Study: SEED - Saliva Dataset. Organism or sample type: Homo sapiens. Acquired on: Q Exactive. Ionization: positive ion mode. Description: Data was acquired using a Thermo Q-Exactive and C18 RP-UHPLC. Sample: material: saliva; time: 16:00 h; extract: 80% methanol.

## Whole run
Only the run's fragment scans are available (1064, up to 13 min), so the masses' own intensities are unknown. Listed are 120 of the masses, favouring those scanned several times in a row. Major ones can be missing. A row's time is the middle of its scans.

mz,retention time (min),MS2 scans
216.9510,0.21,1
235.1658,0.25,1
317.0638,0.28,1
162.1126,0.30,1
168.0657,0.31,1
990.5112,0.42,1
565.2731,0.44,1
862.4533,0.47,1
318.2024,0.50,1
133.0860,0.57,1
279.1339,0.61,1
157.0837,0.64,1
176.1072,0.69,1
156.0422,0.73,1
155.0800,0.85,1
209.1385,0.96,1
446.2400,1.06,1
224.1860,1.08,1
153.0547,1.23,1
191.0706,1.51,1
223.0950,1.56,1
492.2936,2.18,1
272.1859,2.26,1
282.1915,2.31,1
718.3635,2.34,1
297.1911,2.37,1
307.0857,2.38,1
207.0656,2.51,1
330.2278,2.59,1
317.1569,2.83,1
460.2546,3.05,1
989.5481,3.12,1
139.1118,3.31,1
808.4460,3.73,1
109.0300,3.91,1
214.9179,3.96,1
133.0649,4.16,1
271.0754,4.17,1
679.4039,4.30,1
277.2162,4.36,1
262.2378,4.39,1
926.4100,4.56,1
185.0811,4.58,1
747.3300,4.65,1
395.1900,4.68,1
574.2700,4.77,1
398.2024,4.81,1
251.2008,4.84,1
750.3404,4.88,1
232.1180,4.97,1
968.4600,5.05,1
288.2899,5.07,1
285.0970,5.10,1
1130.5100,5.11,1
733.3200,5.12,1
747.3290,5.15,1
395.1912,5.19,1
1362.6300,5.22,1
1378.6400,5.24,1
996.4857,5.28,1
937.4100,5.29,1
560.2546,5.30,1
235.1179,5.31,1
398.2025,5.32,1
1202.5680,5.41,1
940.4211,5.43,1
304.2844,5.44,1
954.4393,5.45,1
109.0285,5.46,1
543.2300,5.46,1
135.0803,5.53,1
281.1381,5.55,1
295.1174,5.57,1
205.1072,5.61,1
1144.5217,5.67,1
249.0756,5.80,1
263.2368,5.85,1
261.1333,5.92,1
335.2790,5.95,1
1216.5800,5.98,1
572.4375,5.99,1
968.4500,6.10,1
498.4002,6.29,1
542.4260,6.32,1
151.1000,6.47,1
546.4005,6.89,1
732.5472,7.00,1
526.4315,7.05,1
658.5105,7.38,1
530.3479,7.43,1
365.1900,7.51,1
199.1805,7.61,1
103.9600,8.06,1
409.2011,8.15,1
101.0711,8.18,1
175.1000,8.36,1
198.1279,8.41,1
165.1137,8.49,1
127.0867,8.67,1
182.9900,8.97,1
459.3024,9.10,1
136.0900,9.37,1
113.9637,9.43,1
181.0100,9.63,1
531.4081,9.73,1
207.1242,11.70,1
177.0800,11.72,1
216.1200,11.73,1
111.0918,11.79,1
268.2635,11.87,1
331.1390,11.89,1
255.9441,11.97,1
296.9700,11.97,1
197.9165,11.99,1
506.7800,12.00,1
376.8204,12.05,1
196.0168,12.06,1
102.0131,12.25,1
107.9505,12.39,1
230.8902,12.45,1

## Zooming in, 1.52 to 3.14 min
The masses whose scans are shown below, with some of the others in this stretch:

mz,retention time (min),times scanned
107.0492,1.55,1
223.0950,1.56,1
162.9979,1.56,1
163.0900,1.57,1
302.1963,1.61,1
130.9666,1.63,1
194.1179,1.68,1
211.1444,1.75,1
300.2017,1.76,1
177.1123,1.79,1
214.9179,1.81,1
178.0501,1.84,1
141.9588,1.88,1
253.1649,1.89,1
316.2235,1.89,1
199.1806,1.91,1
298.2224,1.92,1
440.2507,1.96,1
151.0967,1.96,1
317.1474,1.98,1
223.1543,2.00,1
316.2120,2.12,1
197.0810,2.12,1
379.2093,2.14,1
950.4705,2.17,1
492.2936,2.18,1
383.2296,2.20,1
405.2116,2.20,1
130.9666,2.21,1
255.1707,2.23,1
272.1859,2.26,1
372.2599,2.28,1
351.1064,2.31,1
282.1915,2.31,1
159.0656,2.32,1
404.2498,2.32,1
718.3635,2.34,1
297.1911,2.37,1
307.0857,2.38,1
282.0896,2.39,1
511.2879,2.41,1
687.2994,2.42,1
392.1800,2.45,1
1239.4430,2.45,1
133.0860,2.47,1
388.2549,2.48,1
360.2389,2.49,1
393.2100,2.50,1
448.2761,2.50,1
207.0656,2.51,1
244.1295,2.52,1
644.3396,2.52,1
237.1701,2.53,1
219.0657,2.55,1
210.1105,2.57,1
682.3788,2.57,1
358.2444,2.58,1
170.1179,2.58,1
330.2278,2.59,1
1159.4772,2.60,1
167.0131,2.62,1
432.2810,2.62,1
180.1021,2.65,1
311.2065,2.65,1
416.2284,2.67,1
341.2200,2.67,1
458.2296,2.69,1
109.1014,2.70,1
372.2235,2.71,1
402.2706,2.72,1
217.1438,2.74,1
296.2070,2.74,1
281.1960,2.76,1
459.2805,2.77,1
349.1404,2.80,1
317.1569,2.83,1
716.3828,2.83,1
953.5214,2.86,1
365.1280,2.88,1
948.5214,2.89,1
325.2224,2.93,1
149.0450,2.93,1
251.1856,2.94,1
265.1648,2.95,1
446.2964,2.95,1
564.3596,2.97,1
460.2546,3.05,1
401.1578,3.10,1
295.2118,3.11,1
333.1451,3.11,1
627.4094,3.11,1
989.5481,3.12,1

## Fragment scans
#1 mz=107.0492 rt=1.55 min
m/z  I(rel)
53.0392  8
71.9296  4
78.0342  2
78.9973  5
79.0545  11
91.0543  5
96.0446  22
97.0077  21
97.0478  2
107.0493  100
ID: Ion formula C7H7O+; adduct and structure open.

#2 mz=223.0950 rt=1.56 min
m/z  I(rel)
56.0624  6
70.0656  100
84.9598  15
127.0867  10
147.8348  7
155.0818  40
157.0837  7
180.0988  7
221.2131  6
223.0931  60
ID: Low-mass fragments fit 155.0818 C7H11N2O2+, 127.0867 C6H11N2O+, 70.0656 C4H8N+.

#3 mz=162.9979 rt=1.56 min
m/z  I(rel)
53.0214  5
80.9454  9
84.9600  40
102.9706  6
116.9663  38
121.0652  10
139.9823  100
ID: Likely inorganic or metal-containing ion. Confidence 0.80.

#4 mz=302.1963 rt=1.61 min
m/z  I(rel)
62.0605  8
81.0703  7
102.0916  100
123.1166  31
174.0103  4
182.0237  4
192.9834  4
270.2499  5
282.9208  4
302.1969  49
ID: [M+H]+ of C15H27NO5; best candidate, uncertain: CC1(C)CC(OC(=O)CCC(=O)O)CC(C)(C)N1CCO. Confidence 0.63.
Assigned peaks: 302.1969 C15H28NO5+ precursor | 123.1166 C9H15+ | 102.0916 C5H12NO+ | 81.0703 C6H9+ | 62.0605 C2H8NO+
Ranked candidates for C15H27NO5 [M+H]+: CC1(C)CC(OC(=O)CCC(=O)O)CC(C)(C)N1CCO, p=0.63 | CC1(C)CC(O)CC(C)(C)N1CCOC(=O)CCC(=O)O, p=0.05 | CCON1C(C)(C)CC(OC(=O)CCC(=O)O)CC1(C)C, p=0.04 | CC(O)N1C(C)(C)CC(OC(=O)CCC(=O)O)CC1(C)C, p=0.03 | something else, p=0.25

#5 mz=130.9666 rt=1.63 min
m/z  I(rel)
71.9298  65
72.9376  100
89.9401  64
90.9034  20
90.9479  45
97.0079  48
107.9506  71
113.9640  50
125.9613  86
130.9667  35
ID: Likely iron adduct ion: FeC2H5NO2+. Confidence 0.97.

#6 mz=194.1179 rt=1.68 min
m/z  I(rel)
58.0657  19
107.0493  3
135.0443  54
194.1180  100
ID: [M]+ of C11H16NO2; best candidate, uncertain: (4-carboxyphenyl)methyl-trimethylazanium, C[N+](C)(C)Cc1ccc(C(=O)O)cc1. Confidence 0.58.
Assigned peaks: 194.1180 C11H16NO2+ precursor | 135.0443 C8H7O2+ (loss of C3H9N) | 107.0493 C7H7O+ (loss of C4H9NO) | 58.0657 C3H8N+
Ranked candidates for C11H16NO2 [M]+: (4-carboxyphenyl)methyl-trimethylazanium, C[N+](C)(C)Cc1ccc(C(=O)O)cc1, p=0.58 | (3-carboxyphenyl)methyl-trimethylazanium, C[N+](C)(C)Cc1cccc(C(=O)O)c1, p=0.06 | something else, p=0.36

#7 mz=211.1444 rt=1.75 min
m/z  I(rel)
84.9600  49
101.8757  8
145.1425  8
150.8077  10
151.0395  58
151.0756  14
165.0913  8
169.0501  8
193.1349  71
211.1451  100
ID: Ion formula C11H19N2O2+; adduct and structure open. A better scan would help confirm this.

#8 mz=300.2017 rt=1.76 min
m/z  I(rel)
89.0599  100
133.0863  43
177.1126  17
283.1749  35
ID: [M+NH4]+ of C12H26O7; best candidate, uncertain: Hexaethylene glycol, OCCOCCOCCOCCOCCOCCO. Confidence 0.62.
Assigned peaks: 283.1749 C12H27O7+ (loss of NH3) | 133.0863 C6H13O3+ | 89.0599 C4H9O2+
Ranked candidates for C12H26O7 [M+NH4]+: Hexaethylene glycol, OCCOCCOCCOCCOCCOCCO, p=0.62 | something else, p=0.38

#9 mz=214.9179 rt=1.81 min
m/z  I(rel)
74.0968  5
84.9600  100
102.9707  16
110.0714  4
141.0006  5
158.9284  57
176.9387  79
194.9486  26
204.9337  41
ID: Likely inorganic or metal-containing ion. Confidence 0.80.

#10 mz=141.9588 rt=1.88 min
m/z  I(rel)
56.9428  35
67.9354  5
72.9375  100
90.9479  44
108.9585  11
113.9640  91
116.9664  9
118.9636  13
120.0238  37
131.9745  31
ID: Likely inorganic or metal-containing ion. Confidence 0.80.

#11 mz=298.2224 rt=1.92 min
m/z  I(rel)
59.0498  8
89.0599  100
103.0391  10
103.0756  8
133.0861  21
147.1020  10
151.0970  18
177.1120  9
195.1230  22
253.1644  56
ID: Tentative composition C13H32NO6+. Confidence 0.61.
Assigned peaks: 253.1644 C11H25O6+ (loss of C2H7N) | 195.1230 C8H19O5+ | 151.0970 C6H15O4+ | 147.1020 C7H15O3+ | 133.0861 C6H13O3+ | 103.0756 C5H11O2+ | 103.0391 C4H7O3+ | 89.0599 C4H9O2+ | 59.0498 C3H7O+

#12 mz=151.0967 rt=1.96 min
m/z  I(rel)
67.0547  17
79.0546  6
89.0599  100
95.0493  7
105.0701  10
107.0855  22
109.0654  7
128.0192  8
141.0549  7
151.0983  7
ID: [M+H]+ of C6H14O4; a weak lead is Triethylene glycol, OCCOCCOCCO or something close to it. Confidence 0.52.
Assigned peaks: 151.0983 C6H15O4+ precursor | 89.0599 C4H9O2+ (loss of C2H6O2) | 79.0546 C6H7+ | 67.0547 C5H7+
Ranked candidates for C6H14O4 [M+H]+: Triethylene glycol, OCCOCCOCCO, p=0.45 | something else, p=0.55

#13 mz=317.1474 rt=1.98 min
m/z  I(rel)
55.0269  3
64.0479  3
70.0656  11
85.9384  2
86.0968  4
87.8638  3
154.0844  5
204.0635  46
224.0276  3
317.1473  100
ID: [M+Na]+ of C15H22N2O4; a weak lead is H-Leu-Tyr-OH, CC(C)CC(N)C(=O)NC(Cc1ccc(O)cc1)C(=O)O or something close to it. Confidence 0.62. Likely class: Carboxylic acids and derivatives.
Assigned peaks: 317.1473 C15H22N2NaO4+ precursor | 204.0635 C9H11NNaO3+ | 154.0844 C6H13NNaO2+ | 86.0968 C5H12N+ | 70.0656 C4H8N+
Ranked candidates for C15H22N2O4 [M+Na]+: H-Leu-Tyr-OH, CC(C)CC(N)C(=O)NC(Cc1ccc(O)cc1)C(=O)O, p=0.15 | Ile-Tyr, CCC(C)C(N)C(=O)NC(Cc1ccc(O)cc1)C(=O)O, p=0.15 | H-Tyr-Leu-OH, CC(C)CC(NC(=O)C(N)Cc1ccc(O)cc1)C(=O)O, p=0.10 | H-Tyr-Ile-OH, CCC(C)C(NC(=O)C(N)Cc1ccc(O)cc1)C(=O)O, p=0.05 | something else, p=0.55

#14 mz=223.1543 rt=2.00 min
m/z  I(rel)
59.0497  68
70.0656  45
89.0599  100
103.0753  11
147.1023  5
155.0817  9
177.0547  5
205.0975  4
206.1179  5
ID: Low-mass fragments fit 103.0753 C5H11O2+, 89.0599 C4H9O2+, 70.0656 C4H8N+, 59.0497 C3H7O+.

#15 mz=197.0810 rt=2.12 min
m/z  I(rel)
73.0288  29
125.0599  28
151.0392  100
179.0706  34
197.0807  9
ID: [M+H]+ of C10H12O4; best candidate, uncertain: beta-Hydroxypropiovanillone, COc1cc(C(=O)CCO)ccc1O. Confidence 0.57.
Assigned peaks: 197.0807 C10H13O4+ precursor | 179.0706 C10H11O3+ (loss of H2O) | 151.0392 C8H7O3+ (loss of C2H6O) | 125.0599 C7H9O2+ (loss of C3H4O2) | 73.0288 C3H5O2+
Ranked candidates for C10H12O4 [M+H]+: beta-Hydroxypropiovanillone, COc1cc(C(=O)CCO)ccc1O, p=0.57 | 3-hydroxy-1-(3-hydroxy-4-methoxyphenyl)propan-1-one, COc1ccc(C(=O)CCO)cc1O, p=0.03 | something else, p=0.40

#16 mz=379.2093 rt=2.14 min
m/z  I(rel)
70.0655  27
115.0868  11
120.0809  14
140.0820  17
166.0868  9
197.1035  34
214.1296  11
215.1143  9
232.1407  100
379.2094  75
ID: Likely Gly-Arg-Phe, NCC(=O)NC(CCCN=C(N)N)C(=O)NC(Cc1ccccc1)C(=O)O or a close isomer (C17H26N6O4, [M+H]+). Confidence 0.72. Likely class: Polypeptides.
Assigned peaks: 379.2094 C17H27N6O4+ precursor | 232.1407 C8H18N5O3+ | 215.1143 C8H15N4O3+ | 214.1296 C8H16N5O2+ | 197.1035 C8H13N4O2+ | 166.0868 C9H12NO2+ | 140.0820 C6H10N3O+ | 120.0809 C8H10N+ | 115.0868 C5H11N2O+ | 70.0655 C4H8N+

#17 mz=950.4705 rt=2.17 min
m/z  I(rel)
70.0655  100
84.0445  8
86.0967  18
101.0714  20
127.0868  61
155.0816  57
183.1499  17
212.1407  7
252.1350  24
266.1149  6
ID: Low-mass fragments fit 155.0816 C7H11N2O2+, 127.0868 C6H11N2O+, 101.0714 C4H9N2O+, 86.0967 C5H12N+, 84.0445 C4H6NO+, 70.0655 C4H8N+.

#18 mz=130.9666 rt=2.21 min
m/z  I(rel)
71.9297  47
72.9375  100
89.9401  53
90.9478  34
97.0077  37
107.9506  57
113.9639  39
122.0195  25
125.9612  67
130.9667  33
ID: Likely iron adduct ion: FeC2H5NO2+. Confidence 0.97.

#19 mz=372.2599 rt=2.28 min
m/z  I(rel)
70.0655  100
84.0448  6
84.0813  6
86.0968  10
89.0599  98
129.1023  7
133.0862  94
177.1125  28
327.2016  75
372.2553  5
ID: Tentative composition C16H38NO8+. Confidence 0.87. Likely class: Organooxygen compounds.
Assigned peaks: 372.2553 C16H38NO8+ precursor | 327.2016 C14H31O8+ (loss of C2H7N) | 177.1125 C8H17O4+ | 133.0862 C6H13O3+ | 89.0599 C4H9O2+

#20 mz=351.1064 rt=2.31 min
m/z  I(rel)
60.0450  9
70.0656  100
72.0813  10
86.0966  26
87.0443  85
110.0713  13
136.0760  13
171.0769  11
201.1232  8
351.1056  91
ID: Ranked ion formulas (unconfirmed): C11H20N4O7P+ 0.29. Low-mass fragments fit 171.0769 C7H11N2O3+, 136.0760 C8H10NO+, 110.0713 C5H8N3+, 87.0443 C4H7O2+, 86.0966 C5H12N+, 72.0813 C4H10N+, 70.0656 C4H8N+, 60.0450 C2H6NO+.

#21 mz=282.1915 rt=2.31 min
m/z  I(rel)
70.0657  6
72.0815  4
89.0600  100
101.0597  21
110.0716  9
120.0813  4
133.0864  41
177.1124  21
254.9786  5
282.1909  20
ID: Ion formula C12H28NO6+; adduct and structure open. Confidence 1.00.
Assigned peaks: 282.1909 C12H28NO6+ precursor | 177.1124 C8H17O4+ | 133.0864 C6H13O3+ | 101.0597 C5H9O2+ | 89.0600 C4H9O2+

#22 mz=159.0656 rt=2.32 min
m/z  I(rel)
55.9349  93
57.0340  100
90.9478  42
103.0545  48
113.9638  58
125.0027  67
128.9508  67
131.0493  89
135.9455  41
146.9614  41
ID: Tentative composition C7H11O4+. A better scan would help confirm this. Some main peaks are unassigned, so the spectrum may be mixed.

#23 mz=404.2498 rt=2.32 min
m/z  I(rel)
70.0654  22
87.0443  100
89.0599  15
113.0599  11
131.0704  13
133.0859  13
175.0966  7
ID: Tentative composition C16H38NO10+. This ion alone may not settle the call. Confidence 0.50.
Assigned peaks: 175.0966 C8H15O4+ | 133.0859 C6H13O3+ | 131.0704 C6H11O3+ | 113.0599 C6H9O2+ | 89.0599 C4H9O2+ | 87.0443 C4H7O2+ | 70.0654 C4H8N+

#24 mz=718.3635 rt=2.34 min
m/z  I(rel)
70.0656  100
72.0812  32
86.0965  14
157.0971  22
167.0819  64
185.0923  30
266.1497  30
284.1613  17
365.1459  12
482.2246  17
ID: C30H52N7O13+; most likely C30H51N7O13 as [M+H]+. No structure assigned. Confidence 0.80.
Assigned peaks: 266.1497 C13H20N3O3+ | 185.0923 C8H13N2O3+ | 167.0819 C8H11N2O2+ | 157.0971 C7H13N2O2+ | 86.0965 C5H12N+ | 72.0812 C4H10N+ | 70.0656 C4H8N+

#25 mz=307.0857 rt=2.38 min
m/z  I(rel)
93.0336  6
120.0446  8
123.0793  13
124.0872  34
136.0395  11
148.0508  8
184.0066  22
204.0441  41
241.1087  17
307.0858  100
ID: [M+H]+ of C13H14N4O3S, probably Cc1cc(C)nc(NS(=O)(=O)c2ccc(NC=O)cc2)n1. Confidence 0.73.
Assigned peaks: 307.0858 C13H15N4O3S+ precursor | 241.1087 C13H13N4O+ (loss of H2O2S) | 204.0441 C6H10N3O3S+ | 184.0066 C7H6NO3S+ (piece *S(=O)(=O)c1ccc(NC=O)cc1) | 148.0508 C7H6N3O+ | 136.0395 C7H6NO2+ | 124.0872 C6H10N3+ (piece *Nc1nc(C)cc(C)n1) | 123.0793 C6H9N3+• | 120.0446 C7H6NO+ (piece *c1ccc(NC=O)cc1) | 93.0336 C6H5O+
Ranked candidates for C13H14N4O3S [M+H]+: Cc1cc(C)nc(NS(=O)(=O)c2ccc(NC=O)cc2)n1, p=0.73 | something else, p=0.27

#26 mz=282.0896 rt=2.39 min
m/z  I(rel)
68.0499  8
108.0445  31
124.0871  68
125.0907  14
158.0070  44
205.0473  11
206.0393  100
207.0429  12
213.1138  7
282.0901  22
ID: Low-mass fragments fit 124.0871 C6H10N3+, 108.0445 C6H6NO+, 68.0499 C4H6N+.

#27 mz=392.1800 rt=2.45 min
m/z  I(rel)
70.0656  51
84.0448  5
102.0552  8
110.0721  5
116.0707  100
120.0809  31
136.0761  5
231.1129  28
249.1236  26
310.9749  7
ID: Likely Glu-Phe-Pro, NC(CCC(=O)O)C(=O)NC(Cc1ccccc1)C(=O)N1CCCC1C(=O)O or a close isomer (C19H25N3O6, [M+H]+). Confidence 0.73.
Assigned peaks: 249.1236 C13H17N2O3+ | 231.1129 C13H15N2O2+ | 136.0761 C8H10NO+ | 120.0809 C8H10N+ | 116.0707 C5H10NO2+ | 110.0721 C5H8N3+ | 102.0552 C4H8NO2+ | 84.0448 C4H6NO+ | 70.0656 C4H8N+

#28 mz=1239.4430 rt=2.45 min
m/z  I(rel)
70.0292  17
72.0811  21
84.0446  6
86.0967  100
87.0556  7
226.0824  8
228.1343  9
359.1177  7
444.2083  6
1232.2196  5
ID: Low-mass fragments fit 87.0556 C3H7N2O+, 86.0967 C5H12N+, 84.0446 C4H6NO+, 72.0811 C4H10N+, 70.0292 C3H4NO+.

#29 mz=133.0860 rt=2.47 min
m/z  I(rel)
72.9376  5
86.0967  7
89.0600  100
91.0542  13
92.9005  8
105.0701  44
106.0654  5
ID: Ion formula C6H13O3+; adduct and structure open. Confidence 0.99.
Assigned peaks: 89.0600 C4H9O2+ (loss of C2H4O)

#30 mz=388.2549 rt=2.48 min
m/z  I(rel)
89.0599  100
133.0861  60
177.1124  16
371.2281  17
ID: [M+NH4]+ of C16H34O9: Octaethylene glycol, OCCOCCOCCOCCOCCOCCOCCOCCO. Confidence 0.90.
Assigned peaks: 371.2281 C16H35O9+ (loss of NH3) | 177.1124 C8H17O4+ (piece *CCOCCOCCOCCO) | 133.0861 C6H13O3+ (piece *CCOCCOCCO) | 89.0599 C4H9O2+ (piece *CCOCCO)
Ranked candidates for C16H34O9 [M+NH4]+: Octaethylene glycol, OCCOCCOCCOCCOCCOCCOCCOCCO, p=0.90 | something else, p=0.10

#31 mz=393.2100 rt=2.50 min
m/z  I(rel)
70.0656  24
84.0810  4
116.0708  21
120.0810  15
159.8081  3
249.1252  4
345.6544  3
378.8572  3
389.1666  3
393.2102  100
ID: Appears at about the same time as scan 30, and together they fit one molecule, C16H34O9, as [M+NH4]+ there and [M+Na]+ here. From this scan alone: Low-mass fragments fit 120.0810 C8H10N+, 116.0708 C5H10NO2+, 84.0810 C5H10N+, 70.0656 C4H8N+.

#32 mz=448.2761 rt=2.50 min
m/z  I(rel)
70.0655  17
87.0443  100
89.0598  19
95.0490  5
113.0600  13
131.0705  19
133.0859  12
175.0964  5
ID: Tentative composition C18H42NO11+. Confidence 0.66.
Assigned peaks: 175.0964 C8H15O4+ | 133.0859 C6H13O3+ | 131.0705 C6H11O3+ | 113.0600 C6H9O2+ | 95.0490 C6H7O+ | 89.0598 C4H9O2+ | 87.0443 C4H7O2+

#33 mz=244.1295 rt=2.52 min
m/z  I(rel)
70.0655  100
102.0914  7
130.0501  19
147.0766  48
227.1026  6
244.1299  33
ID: Likely Pro-Gln, NC(=O)CCC(NC(=O)C1CCCN1)C(=O)O or a close isomer (C10H17N3O4, [M+H]+). Confidence 0.83.
Assigned peaks: 244.1299 C10H18N3O4+ precursor | 227.1026 C10H15N2O4+ (loss of NH3) | 147.0766 C5H11N2O3+ (loss of C5H7NO) | 130.0501 C5H8NO3+ | 102.0914 C5H12NO+ | 70.0655 C4H8N+

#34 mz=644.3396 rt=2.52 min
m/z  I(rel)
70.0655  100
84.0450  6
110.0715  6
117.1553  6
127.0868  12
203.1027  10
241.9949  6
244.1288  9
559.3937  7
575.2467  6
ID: C29H47N7NaO8+; most likely C29H47N7O8 as [M+Na]+. No structure assigned. This ion alone may not settle the call. Confidence 0.80.
Assigned peaks: 127.0868 C6H11N2O+ | 110.0715 C5H8N3+ | 84.0450 C4H6NO+ | 70.0655 C4H8N+

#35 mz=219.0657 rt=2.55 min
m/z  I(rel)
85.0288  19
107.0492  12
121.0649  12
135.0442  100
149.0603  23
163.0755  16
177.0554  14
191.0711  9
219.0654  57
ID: C12H11O4+; most likely C12H10O4 as [M+H]+. No structure assigned. Confidence 0.74.
Assigned peaks: 219.0654 C12H11O4+ precursor | 191.0711 C11H11O3+ (loss of CO) | 177.0554 C10H9O3+ (loss of C2H2O) | 163.0755 C10H11O2+ (loss of C2O2) | 149.0603 C9H9O2+ (loss of C3H2O2) | 135.0442 C8H7O2+ (loss of C4H4O2) | 121.0649 C8H9O+ (loss of C4H2O3) | 107.0492 C7H7O+ | 85.0288 C4H5O2+

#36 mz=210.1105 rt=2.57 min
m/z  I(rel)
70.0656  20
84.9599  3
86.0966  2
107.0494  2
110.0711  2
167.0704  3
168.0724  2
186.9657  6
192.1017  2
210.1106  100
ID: Tentative composition C9H17NNaO3+. This ion alone may not settle the call. Confidence 0.51.
Assigned peaks: 210.1106 C9H17NNaO3+ precursor | 107.0494 C7H7O+ | 86.0966 C5H12N+ | 70.0656 C4H8N+

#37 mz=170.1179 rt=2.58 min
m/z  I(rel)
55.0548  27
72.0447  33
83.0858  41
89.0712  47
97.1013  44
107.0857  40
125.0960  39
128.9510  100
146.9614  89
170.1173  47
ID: Tentative composition C9H16NO2+. Confidence 0.77.
Assigned peaks: 170.1173 C9H16NO2+ precursor | 125.0960 C8H13O+ (loss of CH3NO) | 107.0857 C8H11+ (loss of CH5NO2) | 97.1013 C7H13+ (loss of C2H3NO2) | 83.0858 C6H11+ (loss of C3H5NO2) | 72.0447 C3H6NO+ (loss of C6H10O) | 55.0548 C4H7+

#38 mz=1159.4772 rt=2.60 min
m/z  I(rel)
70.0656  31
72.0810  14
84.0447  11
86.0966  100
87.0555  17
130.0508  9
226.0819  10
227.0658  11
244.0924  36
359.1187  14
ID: Low-mass fragments fit 87.0555 C3H7N2O+, 86.0966 C5H12N+, 84.0447 C4H6NO+, 72.0810 C4H10N+, 70.0656 C4H8N+.

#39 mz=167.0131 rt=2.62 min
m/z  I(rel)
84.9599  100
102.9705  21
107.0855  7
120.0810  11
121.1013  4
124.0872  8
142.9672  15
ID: Likely calcium adduct ion: CaC5H7N2O2+. Confidence 0.86.

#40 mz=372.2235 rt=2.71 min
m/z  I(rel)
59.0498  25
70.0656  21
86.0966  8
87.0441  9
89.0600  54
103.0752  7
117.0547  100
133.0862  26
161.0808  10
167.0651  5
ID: Ion formula C15H34NO9+; adduct and structure open. Confidence 1.00.
Assigned peaks: 161.0808 C7H13O4+ | 133.0862 C6H13O3+ | 117.0547 C5H9O3+ | 103.0752 C5H11O2+ | 89.0600 C4H9O2+ | 87.0441 C4H7O2+ | 59.0498 C3H7O+

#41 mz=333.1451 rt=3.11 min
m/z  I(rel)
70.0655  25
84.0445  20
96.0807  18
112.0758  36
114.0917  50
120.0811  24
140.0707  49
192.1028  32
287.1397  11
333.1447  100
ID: Formula C17H20N2O5 ([M+H]+), rings plus double bonds: 9. No structure assigned.
Assigned peaks: 333.1447 C17H21N2O5+ precursor | 287.1397 C16H19N2O3+ (loss of CH2O2) | 192.1028 C11H14NO2+ | 140.0707 C7H10NO2+ | 120.0811 C8H10N+ | 114.0917 C6H12NO+ | 112.0758 C6H10NO+ | 96.0807 C6H10N+ | 84.0445 C4H6NO+ | 70.0655 C4H8N+

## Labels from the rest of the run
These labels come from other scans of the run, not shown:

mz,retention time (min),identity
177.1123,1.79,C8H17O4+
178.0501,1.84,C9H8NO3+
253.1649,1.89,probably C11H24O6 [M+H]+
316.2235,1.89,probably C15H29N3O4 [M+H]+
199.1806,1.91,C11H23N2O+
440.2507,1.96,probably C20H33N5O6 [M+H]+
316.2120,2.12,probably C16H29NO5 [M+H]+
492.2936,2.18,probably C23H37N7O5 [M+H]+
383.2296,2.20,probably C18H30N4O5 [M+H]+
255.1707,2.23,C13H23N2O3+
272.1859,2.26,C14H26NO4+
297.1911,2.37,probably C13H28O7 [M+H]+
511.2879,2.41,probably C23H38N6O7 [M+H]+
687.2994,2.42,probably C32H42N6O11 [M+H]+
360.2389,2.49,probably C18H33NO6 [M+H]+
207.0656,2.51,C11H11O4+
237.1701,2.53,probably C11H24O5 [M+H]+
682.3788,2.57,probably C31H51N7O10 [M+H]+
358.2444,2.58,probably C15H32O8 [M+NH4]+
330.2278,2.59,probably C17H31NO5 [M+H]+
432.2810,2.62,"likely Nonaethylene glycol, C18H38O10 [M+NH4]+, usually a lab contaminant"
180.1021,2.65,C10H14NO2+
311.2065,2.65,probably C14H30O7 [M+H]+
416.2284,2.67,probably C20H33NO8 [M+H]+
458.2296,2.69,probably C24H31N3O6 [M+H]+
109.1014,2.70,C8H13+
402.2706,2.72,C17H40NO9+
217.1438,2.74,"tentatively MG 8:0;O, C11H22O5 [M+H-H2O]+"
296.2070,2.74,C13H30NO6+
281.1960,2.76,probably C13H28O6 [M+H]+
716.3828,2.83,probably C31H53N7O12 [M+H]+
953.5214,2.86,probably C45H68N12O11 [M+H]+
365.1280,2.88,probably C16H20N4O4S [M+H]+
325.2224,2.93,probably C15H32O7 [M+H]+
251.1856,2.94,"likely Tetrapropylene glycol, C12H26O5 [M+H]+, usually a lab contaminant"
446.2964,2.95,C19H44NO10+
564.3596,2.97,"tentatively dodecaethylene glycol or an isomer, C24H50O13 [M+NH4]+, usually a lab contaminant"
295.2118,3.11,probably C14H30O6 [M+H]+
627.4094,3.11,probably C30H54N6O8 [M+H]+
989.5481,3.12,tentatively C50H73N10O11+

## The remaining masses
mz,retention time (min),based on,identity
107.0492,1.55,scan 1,probably C7H7O+
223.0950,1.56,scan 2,unassigned
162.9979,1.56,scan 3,probably an inorganic or metal-containing ion
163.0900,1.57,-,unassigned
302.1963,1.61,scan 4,"tentatively CC1(C)CC(OC(=O)CCC(=O)O)CC(C)(C)N1CCO, C15H27NO5 [M+H]+, usually a lab contaminant"
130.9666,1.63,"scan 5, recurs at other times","probably an iron adduct ion (perhaps background, or a peak's tail)"
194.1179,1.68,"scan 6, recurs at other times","tentatively (4-carboxyphenyl)methyl-trimethylazanium, C11H16NO2 [M]+, usually a lab contaminant (perhaps background, or a peak's tail)"
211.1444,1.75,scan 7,probably C11H19N2O2+
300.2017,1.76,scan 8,"tentatively Hexaethylene glycol, C12H26O7 [M+NH4]+, usually a lab contaminant"
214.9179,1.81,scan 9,probably an inorganic or metal-containing ion
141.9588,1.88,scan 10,probably an inorganic or metal-containing ion
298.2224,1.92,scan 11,tentatively C13H32NO6+
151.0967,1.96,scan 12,"tentatively Triethylene glycol or an isomer, C6H14O4 [M+H]+, usually a lab contaminant"
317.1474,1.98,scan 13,"tentatively H-Leu-Tyr-OH or an isomer, C15H22N2O4 [M+Na]+"
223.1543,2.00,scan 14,unassigned
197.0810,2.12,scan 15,"tentatively beta-Hydroxypropiovanillone, C10H12O4 [M+H]+"
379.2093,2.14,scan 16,"likely Gly-Arg-Phe or an isomer, C17H26N6O4 [M+H]+"
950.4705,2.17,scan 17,unassigned
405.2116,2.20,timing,probably [M+Na]+ of the molecule that gives 383.2296 (C18H30N4O5)
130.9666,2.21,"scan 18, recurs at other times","probably an iron adduct ion (perhaps background, or a peak's tail)"
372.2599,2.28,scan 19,tentatively C16H38NO8+
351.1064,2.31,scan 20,unassigned
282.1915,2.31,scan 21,C12H28NO6+
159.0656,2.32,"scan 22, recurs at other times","tentatively C7H11O4+ (the spectrum may be mixed) (perhaps background, or a peak's tail)"
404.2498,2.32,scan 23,tentatively C16H38NO10+
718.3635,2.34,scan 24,probably C30H51N7O13 [M+H]+
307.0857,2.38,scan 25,"likely Cc1cc(C)nc(NS(=O)(=O)c2ccc(NC=O)cc2)n1, C13H14N4O3S [M+H]+"
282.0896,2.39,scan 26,unassigned
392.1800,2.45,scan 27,"likely Glu-Phe-Pro or an isomer, C19H25N3O6 [M+H]+"
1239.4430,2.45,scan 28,unassigned
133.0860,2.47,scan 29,C6H13O3+
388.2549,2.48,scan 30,"Octaethylene glycol, C16H34O9 [M+NH4]+, usually a lab contaminant"
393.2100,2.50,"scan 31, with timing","probably [M+Na]+ of the molecule that gives 388.2549 (Octaethylene glycol), usually a lab contaminant"
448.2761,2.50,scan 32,tentatively C18H42NO11+
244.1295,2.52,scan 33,"likely Pro-Gln or an isomer, C10H17N3O4 [M+H]+"
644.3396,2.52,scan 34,probably C29H47N7O8 [M+Na]+
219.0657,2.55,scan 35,probably C12H10O4 [M+H]+
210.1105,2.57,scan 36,tentatively C9H17NNaO3+
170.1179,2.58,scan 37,tentatively C9H16NO2+
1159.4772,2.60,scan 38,unassigned
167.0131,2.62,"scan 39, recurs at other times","probably a calcium adduct ion (perhaps background, or a peak's tail)"
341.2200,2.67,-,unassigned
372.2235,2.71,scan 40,C15H34NO9+
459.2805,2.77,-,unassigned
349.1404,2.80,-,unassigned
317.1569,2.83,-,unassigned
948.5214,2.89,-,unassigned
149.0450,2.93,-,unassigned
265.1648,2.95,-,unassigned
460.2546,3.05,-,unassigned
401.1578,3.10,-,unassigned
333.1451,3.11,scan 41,probably C17H20N2O5 [M+H]+

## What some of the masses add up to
- At 2.20 min, 2 masses probably come from one molecule, C18H30N4O5: 383.2296 [M+H]+ and 405.2116 [M+Na]+.
- At 2.48 min, 2 masses probably come from one molecule, Octaethylene glycol (C16H34O9), usually a lab contaminant: 388.2549 [M+NH4]+ and 393.2100 [M+Na]+.